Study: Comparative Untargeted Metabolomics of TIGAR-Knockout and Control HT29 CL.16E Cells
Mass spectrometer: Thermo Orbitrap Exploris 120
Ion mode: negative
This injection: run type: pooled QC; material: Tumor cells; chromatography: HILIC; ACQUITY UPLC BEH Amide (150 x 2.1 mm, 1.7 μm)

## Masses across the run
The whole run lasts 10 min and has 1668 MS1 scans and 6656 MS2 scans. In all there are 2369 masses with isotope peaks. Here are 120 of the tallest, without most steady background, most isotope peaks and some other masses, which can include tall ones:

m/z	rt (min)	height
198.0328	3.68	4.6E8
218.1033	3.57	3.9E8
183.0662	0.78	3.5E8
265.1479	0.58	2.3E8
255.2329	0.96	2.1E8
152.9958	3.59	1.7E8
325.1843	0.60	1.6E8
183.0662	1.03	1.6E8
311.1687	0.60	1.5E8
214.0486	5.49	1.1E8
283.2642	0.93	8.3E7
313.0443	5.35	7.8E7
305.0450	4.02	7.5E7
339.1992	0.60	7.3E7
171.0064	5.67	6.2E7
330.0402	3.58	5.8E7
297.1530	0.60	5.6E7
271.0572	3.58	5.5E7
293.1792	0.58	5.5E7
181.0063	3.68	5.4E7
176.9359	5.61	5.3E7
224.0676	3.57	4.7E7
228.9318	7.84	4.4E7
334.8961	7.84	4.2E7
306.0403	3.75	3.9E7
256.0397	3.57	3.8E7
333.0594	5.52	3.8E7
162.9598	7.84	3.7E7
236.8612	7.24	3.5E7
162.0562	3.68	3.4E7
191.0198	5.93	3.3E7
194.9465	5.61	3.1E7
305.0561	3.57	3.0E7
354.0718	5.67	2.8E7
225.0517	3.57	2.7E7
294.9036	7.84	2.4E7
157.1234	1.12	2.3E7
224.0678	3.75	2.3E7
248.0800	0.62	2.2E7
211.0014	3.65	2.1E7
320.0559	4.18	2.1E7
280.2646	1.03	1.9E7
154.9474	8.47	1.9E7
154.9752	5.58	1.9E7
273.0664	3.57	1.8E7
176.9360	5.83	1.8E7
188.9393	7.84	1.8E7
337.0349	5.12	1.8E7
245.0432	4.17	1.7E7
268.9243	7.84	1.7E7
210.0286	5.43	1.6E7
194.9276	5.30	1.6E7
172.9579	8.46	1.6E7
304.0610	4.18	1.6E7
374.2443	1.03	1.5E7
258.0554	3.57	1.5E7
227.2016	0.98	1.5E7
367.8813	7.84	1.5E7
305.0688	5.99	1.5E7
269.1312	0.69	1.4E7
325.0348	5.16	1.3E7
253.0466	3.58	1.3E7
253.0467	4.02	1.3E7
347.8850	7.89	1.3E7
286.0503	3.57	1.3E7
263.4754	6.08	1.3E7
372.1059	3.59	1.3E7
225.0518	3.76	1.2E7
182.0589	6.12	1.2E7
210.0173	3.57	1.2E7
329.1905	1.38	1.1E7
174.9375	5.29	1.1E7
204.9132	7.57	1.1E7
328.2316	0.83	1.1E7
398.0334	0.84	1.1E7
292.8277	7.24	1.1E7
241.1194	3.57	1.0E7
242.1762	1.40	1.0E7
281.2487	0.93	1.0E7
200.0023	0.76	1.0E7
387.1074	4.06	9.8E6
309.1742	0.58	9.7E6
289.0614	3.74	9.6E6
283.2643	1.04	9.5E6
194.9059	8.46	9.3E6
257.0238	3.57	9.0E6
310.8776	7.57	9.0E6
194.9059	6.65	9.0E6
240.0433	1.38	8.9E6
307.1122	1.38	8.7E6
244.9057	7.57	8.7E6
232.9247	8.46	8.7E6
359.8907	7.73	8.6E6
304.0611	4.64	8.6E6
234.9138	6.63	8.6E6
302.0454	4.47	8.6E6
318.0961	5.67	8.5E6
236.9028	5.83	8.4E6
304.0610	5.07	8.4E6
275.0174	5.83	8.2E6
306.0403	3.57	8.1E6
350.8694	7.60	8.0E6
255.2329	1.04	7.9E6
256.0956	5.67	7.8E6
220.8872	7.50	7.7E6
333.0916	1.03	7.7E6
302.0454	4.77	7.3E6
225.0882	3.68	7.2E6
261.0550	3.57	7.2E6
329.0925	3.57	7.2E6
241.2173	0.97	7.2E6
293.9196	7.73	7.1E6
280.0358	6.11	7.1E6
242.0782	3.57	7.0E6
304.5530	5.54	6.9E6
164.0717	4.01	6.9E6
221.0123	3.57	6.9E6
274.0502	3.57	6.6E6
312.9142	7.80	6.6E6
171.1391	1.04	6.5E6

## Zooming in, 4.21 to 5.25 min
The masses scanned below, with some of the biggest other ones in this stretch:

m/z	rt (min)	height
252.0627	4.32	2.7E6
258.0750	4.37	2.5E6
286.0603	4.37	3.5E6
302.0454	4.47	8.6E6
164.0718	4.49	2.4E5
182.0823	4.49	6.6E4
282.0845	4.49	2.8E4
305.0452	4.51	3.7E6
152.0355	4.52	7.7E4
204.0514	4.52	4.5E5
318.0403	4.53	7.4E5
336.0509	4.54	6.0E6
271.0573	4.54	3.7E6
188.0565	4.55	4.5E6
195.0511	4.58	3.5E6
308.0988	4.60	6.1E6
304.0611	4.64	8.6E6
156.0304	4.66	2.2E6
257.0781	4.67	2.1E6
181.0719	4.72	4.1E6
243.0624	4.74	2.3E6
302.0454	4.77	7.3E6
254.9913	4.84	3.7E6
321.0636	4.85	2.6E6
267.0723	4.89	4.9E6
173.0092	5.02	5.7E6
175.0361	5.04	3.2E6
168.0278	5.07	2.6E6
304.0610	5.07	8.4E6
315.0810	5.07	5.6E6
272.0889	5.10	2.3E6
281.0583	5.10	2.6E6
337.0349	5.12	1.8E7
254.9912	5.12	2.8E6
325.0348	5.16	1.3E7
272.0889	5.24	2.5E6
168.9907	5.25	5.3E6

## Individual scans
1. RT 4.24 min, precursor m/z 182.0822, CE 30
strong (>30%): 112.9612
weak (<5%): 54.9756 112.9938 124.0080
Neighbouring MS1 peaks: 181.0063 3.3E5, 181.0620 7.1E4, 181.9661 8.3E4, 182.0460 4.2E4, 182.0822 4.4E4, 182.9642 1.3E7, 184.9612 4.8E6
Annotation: Ion formula probably C9H12NO3-. This ion alone may not settle the call. Much of the strong signal is not assigned to this ion. The spectrum may be mixed.

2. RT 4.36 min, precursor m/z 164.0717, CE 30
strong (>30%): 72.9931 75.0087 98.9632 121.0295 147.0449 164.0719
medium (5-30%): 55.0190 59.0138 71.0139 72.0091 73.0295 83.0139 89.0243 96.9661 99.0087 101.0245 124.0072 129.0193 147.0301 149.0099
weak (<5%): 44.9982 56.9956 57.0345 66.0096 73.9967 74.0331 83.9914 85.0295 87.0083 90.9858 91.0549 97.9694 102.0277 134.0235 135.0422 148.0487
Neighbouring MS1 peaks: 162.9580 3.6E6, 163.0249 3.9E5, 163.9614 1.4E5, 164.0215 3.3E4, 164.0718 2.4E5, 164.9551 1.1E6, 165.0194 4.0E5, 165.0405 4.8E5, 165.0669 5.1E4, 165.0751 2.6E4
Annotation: Tentatively Phenylalanine, NC(Cc1ccccc1)C(=O)O or a related isomer (C9H11NO2, [M-H]-). (p = 0.59).
Peaks:
- 164.0719 C9H10NO2- (precursor)
- 147.0449 C9H7O2- loss of NH3
- 121.0295 C7H5O2- loss of C2H5N
- 83.0139 C4H3O2- loss of C5H7N
- 73.0295 C3H5O2- loss of C6H5N
- 72.0091 C2H2NO2- loss of C7H8
- 71.0139 C3H3O2- loss of C6H7N
- 59.0138 C2H3O2- loss of C7H7N
- 55.0190 C3H3O- loss of C6H7NO
Candidates for C9H11NO2 [M-H]-, with the chance of each:
- Phenylalanine, NC(Cc1ccccc1)C(=O)O: 46%
- other: 54%

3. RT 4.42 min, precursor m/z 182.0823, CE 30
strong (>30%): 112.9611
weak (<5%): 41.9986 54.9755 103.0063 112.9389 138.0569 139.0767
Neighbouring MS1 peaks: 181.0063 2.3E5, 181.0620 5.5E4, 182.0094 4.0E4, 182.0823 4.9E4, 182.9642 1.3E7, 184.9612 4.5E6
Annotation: Ion formula probably C9H12NO3-. This ion alone may not settle the call. Much of the strong signal is not assigned to this ion. The spectrum may be mixed.

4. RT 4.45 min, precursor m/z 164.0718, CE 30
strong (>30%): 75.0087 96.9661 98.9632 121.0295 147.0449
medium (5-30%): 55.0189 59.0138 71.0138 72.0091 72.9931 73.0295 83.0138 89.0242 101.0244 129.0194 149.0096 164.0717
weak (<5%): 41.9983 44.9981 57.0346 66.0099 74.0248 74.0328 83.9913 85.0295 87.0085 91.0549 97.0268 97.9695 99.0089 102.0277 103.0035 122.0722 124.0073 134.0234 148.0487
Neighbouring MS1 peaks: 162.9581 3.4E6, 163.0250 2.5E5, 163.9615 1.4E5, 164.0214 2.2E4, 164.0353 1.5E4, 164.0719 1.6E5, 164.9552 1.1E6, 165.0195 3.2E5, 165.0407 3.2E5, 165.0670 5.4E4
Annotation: Tentatively Phenylalanine, NC(Cc1ccccc1)C(=O)O or a related isomer (C9H11NO2, [M-H]-). (p = 0.59) The spectrum may be mixed.
Peaks:
- 164.0717 C9H10NO2- (precursor)
- 147.0449 C9H7O2- loss of NH3
- 121.0295 C7H5O2- loss of C2H5N
- 83.0138 C4H3O2- loss of C5H7N
- 73.0295 C3H5O2- loss of C6H5N
- 72.0091 C2H2NO2- loss of C7H8
- 71.0138 C3H3O2- loss of C6H7N
- 59.0138 C2H3O2- loss of C7H7N
- 55.0189 C3H3O- loss of C6H7NO
Candidates for C9H11NO2 [M-H]-, with the chance of each:
- Phenylalanine, NC(Cc1ccccc1)C(=O)O: 46%
- other: 54%

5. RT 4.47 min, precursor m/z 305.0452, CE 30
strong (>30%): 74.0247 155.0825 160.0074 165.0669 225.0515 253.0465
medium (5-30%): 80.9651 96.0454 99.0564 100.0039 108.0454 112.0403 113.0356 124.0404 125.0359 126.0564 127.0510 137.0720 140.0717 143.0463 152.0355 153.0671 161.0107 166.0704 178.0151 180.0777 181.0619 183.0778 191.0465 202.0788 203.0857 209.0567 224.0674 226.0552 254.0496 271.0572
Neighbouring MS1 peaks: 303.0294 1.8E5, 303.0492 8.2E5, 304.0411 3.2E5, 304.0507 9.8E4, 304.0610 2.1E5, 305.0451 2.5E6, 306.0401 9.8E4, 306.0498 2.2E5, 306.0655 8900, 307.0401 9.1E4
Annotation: Ion formula probably C10H13N2O7S-. (p = 0.81).
Peaks:
- 271.0572 C10H11N2O7- loss of H2S
- 253.0465 C10H9N2O6-
- 225.0515 C9H9N2O5- loss of CH4O2S
- 209.0567 C9H9N2O4- loss of CH4O3S
- 191.0465 C9H7N2O3-
- 183.0778 C8H11N2O3- loss of C2H2O4S
- 181.0619 C8H9N2O3- loss of C2H4O4S
- 165.0669 C8H9N2O2- loss of C2H4O5S
- 160.0074 C5H6NO3S- loss of C5H7NO4
- 155.0825 C7H11N2O2- loss of C3H2O5S
- 153.0671 C7H9N2O2- loss of C3H4O5S
- 152.0355 C7H6NO3- loss of C3H7NO4S
- 143.0463 C5H7N2O3- loss of C5H6O4S
- 140.0717 C7H10NO2- loss of C3H3NO5S
- 137.0720 C7H9N2O- loss of C3H4O6S
- 127.0510 C5H7N2O2- loss of C5H6O5S
- 126.0564 C6H8NO2- loss of C4H5NO5S
- 125.0359 C5H5N2O2- loss of C5H8O5S
- 124.0404 C6H6NO2- loss of C4H7NO5S
- 113.0356 C4H5N2O2- loss of C6H8O5S
- 112.0403 C5H6NO2- loss of C5H7NO5S
- 108.0454 C6H6NO- loss of C4H7NO6S
- 100.0039 C3H2NO3-
- 99.0564 C4H7N2O-
- 96.0454 C5H6NO-
- 80.9651 HO3S-
- 74.0247 C2H4NO2-

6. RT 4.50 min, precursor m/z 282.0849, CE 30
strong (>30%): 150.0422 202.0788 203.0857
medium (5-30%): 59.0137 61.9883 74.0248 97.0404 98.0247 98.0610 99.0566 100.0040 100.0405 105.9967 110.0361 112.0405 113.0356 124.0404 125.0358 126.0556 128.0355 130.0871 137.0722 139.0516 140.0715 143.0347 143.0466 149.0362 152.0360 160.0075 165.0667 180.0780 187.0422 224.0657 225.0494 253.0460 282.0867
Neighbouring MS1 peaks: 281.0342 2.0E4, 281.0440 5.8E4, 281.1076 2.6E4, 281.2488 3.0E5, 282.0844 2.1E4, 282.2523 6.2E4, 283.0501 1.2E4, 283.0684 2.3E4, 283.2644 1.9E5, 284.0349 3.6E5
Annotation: Ion formula probably C10H12N5O5-. A better scan would help confirm this. (p = 0.83) The spectrum may be mixed.
Peaks:
- 282.0867 C10H12N5O5- (precursor)
- 225.0494 C7H7N5O4-•
- 180.0780 C8H10N3O2- loss of C2H2N2O3
- 165.0667 C8H9N2O2- loss of C2H3N3O3
- 152.0360 C7H6NO3- loss of C3H6N4O2
- 150.0422 C5H4N5O- loss of C5H8O4
- 149.0362 C7H5N2O2- loss of C3H7N3O3
- 143.0466 C5H7N2O3- loss of C5H5N3O2
- 143.0347 C6H7O4- loss of C4H5N5O
- 140.0715 C7H10NO2- loss of C3H2N4O3
- 139.0516 C6H7N2O2- loss of C4H5N3O3
- 137.0722 C7H9N2O- loss of C3H3N3O4
- 128.0355 C5H6NO3- loss of C5H6N4O2
- 126.0556 C6H8NO2- loss of C4H4N4O3
- 125.0358 C5H5N2O2- loss of C5H7N3O3
- 124.0404 C6H6NO2- loss of C4H6N4O3
- 113.0356 C4H5N2O2- loss of C6H7N3O3
- 112.0405 C5H6NO2- loss of C5H6N4O3
- 110.0361 C4H4N3O- loss of C6H8N2O4
- 100.0405 C4H6NO2- loss of C6H6N4O3
- 100.0040 C3H2NO3- loss of C7H10N4O2
- 99.0566 C4H7N2O- loss of C6H5N3O4
- 98.0610 C5H8NO- loss of C5H4N4O4
- 98.0247 C4H4NO2- loss of C6H8N4O3
- 97.0404 C4H5N2O- loss of C6H7N3O4
- 74.0248 C2H4NO2-
- 59.0137 C2H3O2-

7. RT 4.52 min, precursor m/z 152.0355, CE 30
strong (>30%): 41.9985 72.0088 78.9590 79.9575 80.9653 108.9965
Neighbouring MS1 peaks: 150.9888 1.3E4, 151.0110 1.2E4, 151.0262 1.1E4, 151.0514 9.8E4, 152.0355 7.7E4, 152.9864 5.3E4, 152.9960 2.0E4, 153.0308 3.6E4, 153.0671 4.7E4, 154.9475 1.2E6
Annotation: Ion formula probably C7H6NO3-. Much of the strong signal is not assigned to this ion.

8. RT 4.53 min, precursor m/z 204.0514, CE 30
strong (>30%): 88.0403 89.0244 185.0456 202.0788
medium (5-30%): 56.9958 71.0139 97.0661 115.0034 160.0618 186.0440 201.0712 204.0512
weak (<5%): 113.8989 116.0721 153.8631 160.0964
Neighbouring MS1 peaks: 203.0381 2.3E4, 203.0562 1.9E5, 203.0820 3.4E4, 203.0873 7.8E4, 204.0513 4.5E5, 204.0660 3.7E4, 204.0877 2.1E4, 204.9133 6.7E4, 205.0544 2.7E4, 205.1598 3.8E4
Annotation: Ion formula C7H10NO6-; adduct and structure open. (p = 1.00). Likely class: Carboxylic acids and derivatives.
Peaks:
- 204.0512 C7H10NO6- (precursor)
- 160.0618 C6H10NO4- loss of CO2
- 115.0034 C4H3O4- loss of C3H7NO2
- 97.0661 C6H9O- loss of CHNO5
- 89.0244 C3H5O3- loss of C4H5NO3
- 88.0403 C3H6NO2- loss of C4H4O4
- 71.0139 C3H3O2- loss of C4H7NO4

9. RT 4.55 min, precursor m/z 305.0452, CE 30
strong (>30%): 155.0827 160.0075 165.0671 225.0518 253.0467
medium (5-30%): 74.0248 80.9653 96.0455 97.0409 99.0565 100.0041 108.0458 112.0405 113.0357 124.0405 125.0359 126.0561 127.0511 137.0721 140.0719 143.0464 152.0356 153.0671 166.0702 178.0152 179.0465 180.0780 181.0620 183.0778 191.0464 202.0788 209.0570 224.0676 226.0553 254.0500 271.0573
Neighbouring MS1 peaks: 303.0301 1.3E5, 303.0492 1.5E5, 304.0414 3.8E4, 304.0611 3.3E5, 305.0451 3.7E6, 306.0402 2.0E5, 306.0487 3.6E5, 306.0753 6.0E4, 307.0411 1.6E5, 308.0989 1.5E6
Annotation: Ion formula probably C10H13N2O7S-. (p = 0.81).
Peaks:
- 271.0573 C10H11N2O7- loss of H2S
- 253.0467 C10H9N2O6-
- 225.0518 C9H9N2O5- loss of CH4O2S
- 209.0570 C9H9N2O4- loss of CH4O3S
- 191.0464 C9H7N2O3-
- 183.0778 C8H11N2O3- loss of C2H2O4S
- 181.0620 C8H9N2O3- loss of C2H4O4S
- 179.0465 C8H7N2O3- loss of C2H6O4S
- 165.0671 C8H9N2O2- loss of C2H4O5S
- 160.0075 C5H6NO3S- loss of C5H7NO4
- 155.0827 C7H11N2O2- loss of C3H2O5S
- 153.0671 C7H9N2O2- loss of C3H4O5S
- 152.0356 C7H6NO3- loss of C3H7NO4S
- 143.0464 C5H7N2O3- loss of C5H6O4S
- 140.0719 C7H10NO2- loss of C3H3NO5S
- 137.0721 C7H9N2O- loss of C3H4O6S
- 127.0511 C5H7N2O2- loss of C5H6O5S
- 126.0561 C6H8NO2- loss of C4H5NO5S
- 125.0359 C5H5N2O2- loss of C5H8O5S
- 124.0405 C6H6NO2- loss of C4H7NO5S
- 113.0357 C4H5N2O2- loss of C6H8O5S
- 112.0405 C5H6NO2- loss of C5H7NO5S
- 108.0458 C6H6NO- loss of C4H7NO6S
- 100.0041 C3H2NO3-
- 99.0565 C4H7N2O-
- 97.0409 C4H5N2O-
- 96.0455 C5H6NO-
- 80.9653 HO3S-
- 74.0248 C2H4NO2-

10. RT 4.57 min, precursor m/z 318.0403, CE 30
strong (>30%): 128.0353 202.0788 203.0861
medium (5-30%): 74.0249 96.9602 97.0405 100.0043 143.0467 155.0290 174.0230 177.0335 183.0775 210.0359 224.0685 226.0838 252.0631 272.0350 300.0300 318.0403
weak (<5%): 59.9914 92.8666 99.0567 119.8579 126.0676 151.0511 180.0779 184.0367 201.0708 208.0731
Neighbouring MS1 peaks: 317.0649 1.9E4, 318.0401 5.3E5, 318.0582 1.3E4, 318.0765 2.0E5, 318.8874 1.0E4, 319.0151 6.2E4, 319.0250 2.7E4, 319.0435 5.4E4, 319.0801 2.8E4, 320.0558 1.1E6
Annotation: Losses from the precursor: H2O to 300.0300, CH2O2 to 272.0350. Fragments with one fitting formula: 128.0353 C5H6NO3-, 100.0043 C3H2NO3-, 97.0405 C4H5N2O-, 74.0249 C2H4NO2-. No formula scored well. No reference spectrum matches.

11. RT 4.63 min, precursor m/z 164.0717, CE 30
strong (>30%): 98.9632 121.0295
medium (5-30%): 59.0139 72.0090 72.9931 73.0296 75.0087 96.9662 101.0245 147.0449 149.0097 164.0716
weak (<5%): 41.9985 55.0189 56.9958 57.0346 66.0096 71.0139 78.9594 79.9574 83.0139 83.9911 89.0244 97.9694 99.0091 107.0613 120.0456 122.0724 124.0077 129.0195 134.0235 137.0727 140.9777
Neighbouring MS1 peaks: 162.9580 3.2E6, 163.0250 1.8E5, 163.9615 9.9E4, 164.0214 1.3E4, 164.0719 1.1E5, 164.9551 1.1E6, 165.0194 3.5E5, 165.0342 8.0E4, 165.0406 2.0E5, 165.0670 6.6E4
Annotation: Tentatively Phenylalanine, NC(Cc1ccccc1)C(=O)O or a related isomer (C9H11NO2, [M-H]-). (p = 0.60) The spectrum may be mixed.
Peaks:
- 164.0716 C9H10NO2- (precursor)
- 147.0449 C9H7O2- loss of NH3
- 121.0295 C7H5O2- loss of C2H5N
- 73.0296 C3H5O2- loss of C6H5N
- 72.0090 C2H2NO2- loss of C7H8
- 59.0139 C2H3O2- loss of C7H7N
Candidates for C9H11NO2 [M-H]-, with the chance of each:
- Phenylalanine, NC(Cc1ccccc1)C(=O)O: 47%
- other: 53%

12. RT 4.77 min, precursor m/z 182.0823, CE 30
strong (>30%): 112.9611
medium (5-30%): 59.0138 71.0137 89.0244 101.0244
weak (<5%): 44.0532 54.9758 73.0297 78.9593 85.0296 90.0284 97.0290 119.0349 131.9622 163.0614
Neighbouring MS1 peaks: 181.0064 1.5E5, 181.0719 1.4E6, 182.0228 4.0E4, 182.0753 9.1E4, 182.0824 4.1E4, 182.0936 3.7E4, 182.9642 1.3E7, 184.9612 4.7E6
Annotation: Ion formula C9H12NO3-; adduct and structure open. This ion alone may not settle the call. Much of the strong signal is not assigned to this ion. The spectrum may be mixed.

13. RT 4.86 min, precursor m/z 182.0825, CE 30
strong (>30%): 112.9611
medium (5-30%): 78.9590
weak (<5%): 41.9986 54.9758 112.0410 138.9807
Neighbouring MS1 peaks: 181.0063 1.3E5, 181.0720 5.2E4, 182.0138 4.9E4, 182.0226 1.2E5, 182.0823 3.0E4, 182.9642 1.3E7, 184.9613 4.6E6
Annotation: Ion formula probably C9H12NO3-. This ion alone may not settle the call. Much of the strong signal is not assigned to this ion. The spectrum may be mixed.

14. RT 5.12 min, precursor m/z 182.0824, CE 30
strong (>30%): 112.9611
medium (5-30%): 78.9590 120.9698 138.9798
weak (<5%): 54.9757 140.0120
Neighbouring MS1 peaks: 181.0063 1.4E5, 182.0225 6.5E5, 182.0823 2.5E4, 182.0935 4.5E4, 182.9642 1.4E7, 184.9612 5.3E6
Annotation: Ion formula C9H12NO3-; adduct and structure open. This ion alone may not settle the call. Much of the strong signal is not assigned to this ion. The spectrum may be mixed.

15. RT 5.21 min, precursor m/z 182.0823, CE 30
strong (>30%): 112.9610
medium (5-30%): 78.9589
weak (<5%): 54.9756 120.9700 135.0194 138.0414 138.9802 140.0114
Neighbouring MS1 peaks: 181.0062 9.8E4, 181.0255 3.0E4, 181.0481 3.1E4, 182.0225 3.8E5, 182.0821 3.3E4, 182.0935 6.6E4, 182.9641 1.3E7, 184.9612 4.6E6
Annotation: Ion formula probably C9H12NO3-. This ion alone may not settle the call. Much of the strong signal is not assigned to this ion. The spectrum may be mixed.

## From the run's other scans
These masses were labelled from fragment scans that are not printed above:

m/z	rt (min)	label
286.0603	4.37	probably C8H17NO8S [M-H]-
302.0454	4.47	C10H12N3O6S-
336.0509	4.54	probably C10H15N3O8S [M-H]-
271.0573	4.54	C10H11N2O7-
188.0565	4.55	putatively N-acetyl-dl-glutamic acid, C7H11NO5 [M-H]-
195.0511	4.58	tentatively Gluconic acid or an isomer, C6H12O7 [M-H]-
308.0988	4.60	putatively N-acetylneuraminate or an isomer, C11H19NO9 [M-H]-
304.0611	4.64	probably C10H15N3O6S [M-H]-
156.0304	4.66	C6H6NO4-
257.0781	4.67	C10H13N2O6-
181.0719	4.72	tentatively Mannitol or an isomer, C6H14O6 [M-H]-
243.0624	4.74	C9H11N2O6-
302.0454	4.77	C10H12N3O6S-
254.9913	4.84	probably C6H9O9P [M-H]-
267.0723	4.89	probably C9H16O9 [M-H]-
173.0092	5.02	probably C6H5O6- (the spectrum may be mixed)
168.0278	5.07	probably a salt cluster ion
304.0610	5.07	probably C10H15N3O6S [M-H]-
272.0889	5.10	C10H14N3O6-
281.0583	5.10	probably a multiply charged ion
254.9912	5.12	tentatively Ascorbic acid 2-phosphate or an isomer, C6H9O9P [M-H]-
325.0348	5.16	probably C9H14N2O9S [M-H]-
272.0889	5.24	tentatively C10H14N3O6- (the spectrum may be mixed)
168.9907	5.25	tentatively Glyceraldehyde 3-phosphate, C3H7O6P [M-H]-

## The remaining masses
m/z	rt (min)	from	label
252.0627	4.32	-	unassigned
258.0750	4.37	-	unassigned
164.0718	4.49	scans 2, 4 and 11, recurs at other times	tentatively Phenylalanine or an isomer, C9H11NO2 [M-H]- (perhaps background, or a peak's tail)
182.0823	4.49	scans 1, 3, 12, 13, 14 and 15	tentatively C9H12NO3- (the spectrum may be mixed)
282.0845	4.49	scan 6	tentatively C10H12N5O5- (the spectrum may be mixed)
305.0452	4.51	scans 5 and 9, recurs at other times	tentatively C10H13N2O7S- (perhaps background, or a peak's tail)
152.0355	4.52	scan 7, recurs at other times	tentatively C7H6NO3- (the spectrum may be mixed) (perhaps background, or a peak's tail)
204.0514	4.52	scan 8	C7H10NO6-
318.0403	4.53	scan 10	unassigned
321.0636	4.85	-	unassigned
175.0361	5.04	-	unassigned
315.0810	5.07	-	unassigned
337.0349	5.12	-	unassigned